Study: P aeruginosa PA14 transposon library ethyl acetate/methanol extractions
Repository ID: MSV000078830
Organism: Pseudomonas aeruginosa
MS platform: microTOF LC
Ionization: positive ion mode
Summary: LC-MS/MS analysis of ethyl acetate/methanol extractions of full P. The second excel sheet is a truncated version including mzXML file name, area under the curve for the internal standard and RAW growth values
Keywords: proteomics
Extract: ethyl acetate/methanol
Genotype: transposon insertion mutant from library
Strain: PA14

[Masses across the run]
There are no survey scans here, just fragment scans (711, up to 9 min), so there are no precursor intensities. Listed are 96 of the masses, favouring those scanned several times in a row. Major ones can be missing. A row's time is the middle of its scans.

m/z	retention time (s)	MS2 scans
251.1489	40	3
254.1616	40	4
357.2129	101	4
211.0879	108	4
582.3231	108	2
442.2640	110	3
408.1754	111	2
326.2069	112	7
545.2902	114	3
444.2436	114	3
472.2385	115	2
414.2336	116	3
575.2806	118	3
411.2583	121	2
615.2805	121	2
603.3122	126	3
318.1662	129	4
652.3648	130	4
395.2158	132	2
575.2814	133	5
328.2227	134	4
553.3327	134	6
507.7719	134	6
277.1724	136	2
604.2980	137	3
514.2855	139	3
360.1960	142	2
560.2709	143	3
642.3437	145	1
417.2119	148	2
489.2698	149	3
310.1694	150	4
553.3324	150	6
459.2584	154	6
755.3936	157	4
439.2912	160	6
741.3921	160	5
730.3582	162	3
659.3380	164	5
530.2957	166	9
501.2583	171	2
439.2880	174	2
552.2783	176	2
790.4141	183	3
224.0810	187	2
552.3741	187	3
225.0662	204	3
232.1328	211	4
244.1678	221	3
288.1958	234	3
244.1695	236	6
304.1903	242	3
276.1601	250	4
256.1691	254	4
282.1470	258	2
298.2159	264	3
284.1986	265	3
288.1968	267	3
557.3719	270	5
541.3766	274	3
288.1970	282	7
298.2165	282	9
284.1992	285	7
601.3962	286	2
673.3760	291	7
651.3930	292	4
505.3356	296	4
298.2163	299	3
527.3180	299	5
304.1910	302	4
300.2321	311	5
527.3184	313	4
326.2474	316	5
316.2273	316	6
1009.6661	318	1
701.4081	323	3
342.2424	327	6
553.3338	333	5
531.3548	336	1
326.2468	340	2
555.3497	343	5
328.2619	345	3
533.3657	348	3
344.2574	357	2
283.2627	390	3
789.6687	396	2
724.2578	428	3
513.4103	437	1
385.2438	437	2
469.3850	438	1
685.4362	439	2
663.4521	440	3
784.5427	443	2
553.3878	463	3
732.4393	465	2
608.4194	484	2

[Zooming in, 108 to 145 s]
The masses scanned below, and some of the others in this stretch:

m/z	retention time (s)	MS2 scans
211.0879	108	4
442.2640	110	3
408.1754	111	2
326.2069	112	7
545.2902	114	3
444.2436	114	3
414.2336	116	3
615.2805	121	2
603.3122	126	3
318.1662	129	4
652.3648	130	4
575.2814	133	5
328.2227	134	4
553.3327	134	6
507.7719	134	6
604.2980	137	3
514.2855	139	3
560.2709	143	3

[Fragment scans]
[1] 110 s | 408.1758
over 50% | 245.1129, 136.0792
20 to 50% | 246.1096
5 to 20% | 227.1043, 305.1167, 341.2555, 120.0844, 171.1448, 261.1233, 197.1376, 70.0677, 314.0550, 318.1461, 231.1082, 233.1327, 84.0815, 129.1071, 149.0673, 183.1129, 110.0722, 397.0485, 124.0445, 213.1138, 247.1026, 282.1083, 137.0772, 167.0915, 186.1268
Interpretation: C19H26N3O7+; most likely C19H25N3O7 as [M+H]+. No structure assigned. Estimated probability 0.94.
Fragment ions:
  m/z 84.0815 C5H10N+
  m/z 110.0722 C5H8N3+
  m/z 167.0915 C6H15O5+
  m/z 183.1129 C9H15N2O2+
  m/z 186.1268 C13H16N+
  m/z 213.1138 C11H17O4+
  m/z 233.1327 C18H17+
  m/z 245.1129 C10H17N2O5+
  m/z 261.1233 C14H17N2O3+
  m/z 282.1083 C12H16N3O5+
  m/z 318.1461 C16H20N3O4+ (loss of C3H6O3)
Candidates for C19H25N3O7 [M+H]+, with the chance of each:
  Tyr-Pro-Glu, NC(Cc1ccc(O)cc1)C(=O)N1CCCC1C(=O)NC(CCC(=O)O)C(=O)O: 0.21
  something else: 0.79

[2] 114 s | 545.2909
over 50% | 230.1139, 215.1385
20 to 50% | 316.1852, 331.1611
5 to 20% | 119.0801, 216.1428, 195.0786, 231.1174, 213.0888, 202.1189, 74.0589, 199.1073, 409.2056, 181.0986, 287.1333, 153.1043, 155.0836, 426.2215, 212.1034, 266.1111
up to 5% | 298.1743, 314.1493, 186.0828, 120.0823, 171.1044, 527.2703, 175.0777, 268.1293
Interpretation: C23H41N6O9+; most likely C23H40N6O9 as [M+H]+. No structure assigned. Estimated probability 0.96. Class: Carboxylic acids and derivatives.
Fragment ions:
  m/z 181.0986 C9H13N2O2+
  m/z 199.1073 C9H15N2O3+
  m/z 202.1189 C8H16N3O3+
  m/z 212.1034 C9H14N3O3+
  m/z 215.1385 C10H19N2O3+
  m/z 230.1139 C9H16N3O4+
  m/z 314.1493 C12H20N5O5+
  m/z 331.1611 C13H23N4O6+
Candidates for C23H40N6O9 [M+H]+, with the chance of each:
  CC(C)C(NC(=O)C1CCCN1C(=O)C(NC(=O)C(CCC(N)=O)NC(=O)C(N)C(C)O)C(C)O)C(=O)O (in silico): 0.22
  something else: 0.78

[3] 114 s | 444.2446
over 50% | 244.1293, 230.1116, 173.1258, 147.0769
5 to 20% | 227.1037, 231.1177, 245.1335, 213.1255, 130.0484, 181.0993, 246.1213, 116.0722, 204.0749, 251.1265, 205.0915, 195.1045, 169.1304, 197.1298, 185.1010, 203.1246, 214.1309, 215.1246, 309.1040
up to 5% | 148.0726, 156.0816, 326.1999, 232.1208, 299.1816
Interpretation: C19H34N5O7+; most likely C19H33N5O7 as [M+H]+. No structure assigned. Estimated probability 0.92.
Fragment ions:
  m/z 116.0722 C5H10NO2+
  m/z 147.0769 C5H11N2O3+
  m/z 148.0726 C4H10N3O3+
  m/z 156.0816 C11H10N+
  m/z 181.0993 C14H13+
  m/z 197.1298 C10H17N2O2+
  m/z 205.0915 C6H13N4O4+
  m/z 227.1037 C10H15N2O4+
  m/z 244.1293 C10H18N3O4+
  m/z 246.1213 C8H16N5O4+
Candidates for C19H33N5O7 [M+H]+, with the chance of each:
  CC(C)C(NC(=O)C(N)C(C)O)C(=O)N1CCCC1C(=O)NC(CCC(N)=O)C(=O)O (in silico): 0.08
  CCC(C)C(NC(=O)C(N)CO)C(=O)N1CCCC1C(=O)NC(CCC(N)=O)C(=O)O (in silico): 0.05
  something else: 0.87

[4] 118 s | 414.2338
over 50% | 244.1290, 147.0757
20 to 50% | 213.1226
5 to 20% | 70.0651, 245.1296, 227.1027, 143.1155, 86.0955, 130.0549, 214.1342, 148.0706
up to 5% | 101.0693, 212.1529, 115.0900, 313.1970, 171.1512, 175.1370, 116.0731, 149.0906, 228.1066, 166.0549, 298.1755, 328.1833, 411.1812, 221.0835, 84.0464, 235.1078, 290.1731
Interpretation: C18H32N5O6+; most likely C18H31N5O6 as [M+H]+. No structure assigned. Estimated probability 0.96. Class: Polypeptides.
Fragment ions:
  m/z 70.0651 C4H8N+
  m/z 86.0955 C5H12N+
  m/z 147.0757 C5H11N2O3+
  m/z 148.0706 C4H10N3O3+
  m/z 213.1226 C10H17N2O3+
  m/z 214.1342 C13H16N3+
  m/z 227.1027 C10H15N2O4+
  m/z 244.1290 C10H18N3O4+
Candidates for C18H31N5O6 [M+H]+, with the chance of each:
  CCC(C)C(NC(=O)CN)C(=O)N1CCCC1C(=O)NC(CCC(N)=O)C(=O)O (in silico): 0.12
  CC(C)CC(NC(=O)CN)C(=O)N1CCCC1C(=O)NC(CCC(N)=O)C(=O)O (in silico): 0.08
  something else: 0.80

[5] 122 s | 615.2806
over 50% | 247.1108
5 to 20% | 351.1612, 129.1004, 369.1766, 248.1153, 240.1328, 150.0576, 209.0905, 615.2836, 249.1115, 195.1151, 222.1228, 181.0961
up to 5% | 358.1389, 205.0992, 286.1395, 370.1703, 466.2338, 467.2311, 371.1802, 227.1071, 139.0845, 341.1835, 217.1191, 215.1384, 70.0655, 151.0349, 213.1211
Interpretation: C26H43N6O9S+; most likely C26H42N6O9S as [M+H]+. No structure assigned. Estimated probability 0.96.
Fragment ions:
  m/z 150.0576 C5H12NO2S+
  m/z 181.0961 C9H13N2O2+
  m/z 222.1228 C11H16N3O2+
  m/z 615.2836 C26H43N6O9S+ (precursor)
Candidates for C26H42N6O9S [M+H]+, with the chance of each:
  CSCCC(NC(=O)C1CCCN1C(=O)C(CCC(=O)O)NC(=O)C(CCCCN)NC(=O)C1CCC(=O)N1)C(=O)O (in silico): 0.22
  something else: 0.78

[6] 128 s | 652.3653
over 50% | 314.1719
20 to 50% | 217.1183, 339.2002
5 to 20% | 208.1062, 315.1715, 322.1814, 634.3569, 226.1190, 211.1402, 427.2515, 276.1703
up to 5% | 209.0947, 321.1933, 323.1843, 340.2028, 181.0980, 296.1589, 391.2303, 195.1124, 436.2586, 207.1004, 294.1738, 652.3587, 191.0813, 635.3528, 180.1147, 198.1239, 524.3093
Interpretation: C30H50N7O9+; most likely C30H49N7O9 as [M+H]+. No structure assigned. Estimated probability 0.96. Class: Polypeptides.
Fragment ions:
  m/z 181.0980 C9H13N2O2+
  m/z 211.1402 C6H19N4O4+
  m/z 226.1190 C10H16N3O3+
  m/z 276.1703 C15H22N3O2+
  m/z 634.3569 C30H48N7O8+ (loss of H2O)
  m/z 652.3587 C30H50N7O9+ (precursor)
Candidates for C30H49N7O9 [M+H]+, with the chance of each:
  CC(C)CC(NC(=O)C1CCCN1C(=O)C(N)CCC(N)=O)C(=O)N1CCCC1C(=O)N1CCCC1C(=O)NC(C(=O)O)C(C)O (in silico): 0.16
  something else: 0.84

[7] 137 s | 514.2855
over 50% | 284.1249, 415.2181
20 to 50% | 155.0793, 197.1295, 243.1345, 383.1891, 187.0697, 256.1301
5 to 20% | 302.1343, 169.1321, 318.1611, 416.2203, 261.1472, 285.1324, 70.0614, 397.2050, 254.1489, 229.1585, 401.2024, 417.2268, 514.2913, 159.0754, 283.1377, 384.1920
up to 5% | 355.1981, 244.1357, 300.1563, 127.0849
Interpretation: C23H40N5O8+; most likely C23H39N5O8 as [M+H]+. No structure assigned. Estimated probability 0.95.
Fragment ions:
  m/z 159.0754 C6H11N2O3+
  m/z 197.1295 C10H17N2O2+
  m/z 229.1585 C16H21O+
  m/z 243.1345 C11H19N2O4+
  m/z 254.1489 C12H20N3O3+
  m/z 284.1249 C12H18N3O5+
  m/z 300.1563 C13H22N3O5+
  m/z 302.1343 C12H20N3O6+
  m/z 318.1611 C8H24N5O8+
  m/z 383.1891 C17H27N4O6+
  m/z 397.2050 C18H29N4O6+
  m/z 415.2181 C18H31N4O7+ (loss of C5H9NO)
  m/z 514.2913 C23H40N5O8+ (precursor)

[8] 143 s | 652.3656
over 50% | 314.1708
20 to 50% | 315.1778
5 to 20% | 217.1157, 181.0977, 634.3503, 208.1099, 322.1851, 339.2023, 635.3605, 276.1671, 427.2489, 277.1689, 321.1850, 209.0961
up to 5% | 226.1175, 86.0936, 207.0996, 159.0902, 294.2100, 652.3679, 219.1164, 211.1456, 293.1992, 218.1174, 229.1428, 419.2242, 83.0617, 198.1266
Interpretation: C30H50N7O9+; most likely C30H49N7O9 as [M+H]+. No structure assigned. Estimated probability 0.94. Class: Polypeptides.
Fragment ions:
  m/z 159.0902 C10H11N2+
  m/z 181.0977 C9H13N2O2+
  m/z 209.0961 C15H13O+
  m/z 226.1175 C10H16N3O3+
  m/z 276.1671 C10H22N5O4+
  m/z 634.3503 C30H48N7O8+ (loss of H2O)
  m/z 652.3679 C30H50N7O9+ (precursor)
Candidates for C30H49N7O9 [M+H]+, with the chance of each:
  CC(C)CC(NC(=O)C1CCCN1C(=O)C(N)CCC(N)=O)C(=O)N1CCCC1C(=O)N1CCCC1C(=O)NC(C(=O)O)C(C)O (in silico): 0.08
  CCC(C)C(NC(=O)C1CCCN1C(=O)C(N)CCC(N)=O)C(=O)N1CCCC1C(=O)N1CCCC1C(=O)NC(C(=O)O)C(C)O (in silico): 0.04
  something else: 0.88

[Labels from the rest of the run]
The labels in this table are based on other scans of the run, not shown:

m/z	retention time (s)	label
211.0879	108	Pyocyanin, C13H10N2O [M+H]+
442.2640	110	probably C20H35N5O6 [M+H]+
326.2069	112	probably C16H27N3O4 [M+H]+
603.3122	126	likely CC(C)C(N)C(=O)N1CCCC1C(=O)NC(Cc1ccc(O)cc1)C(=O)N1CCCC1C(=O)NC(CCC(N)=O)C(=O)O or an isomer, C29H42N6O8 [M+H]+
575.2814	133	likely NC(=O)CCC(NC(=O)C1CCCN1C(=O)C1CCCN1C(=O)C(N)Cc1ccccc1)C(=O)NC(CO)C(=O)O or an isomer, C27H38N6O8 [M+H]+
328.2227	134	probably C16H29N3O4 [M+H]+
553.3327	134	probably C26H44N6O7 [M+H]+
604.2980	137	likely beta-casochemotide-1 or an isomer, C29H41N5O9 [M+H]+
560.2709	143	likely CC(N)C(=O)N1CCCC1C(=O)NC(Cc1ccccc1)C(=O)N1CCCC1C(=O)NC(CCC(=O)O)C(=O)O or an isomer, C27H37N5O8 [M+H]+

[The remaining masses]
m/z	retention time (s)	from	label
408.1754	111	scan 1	probably C19H25N3O7 [M+H]+
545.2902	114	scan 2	probably C23H40N6O9 [M+H]+
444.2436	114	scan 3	probably C19H33N5O7 [M+H]+
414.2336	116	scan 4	probably C18H31N5O6 [M+H]+
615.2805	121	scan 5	probably C26H42N6O9S [M+H]+
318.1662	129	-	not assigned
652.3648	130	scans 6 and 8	probably C30H49N7O9 [M+H]+
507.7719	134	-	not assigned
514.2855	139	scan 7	probably C23H39N5O8 [M+H]+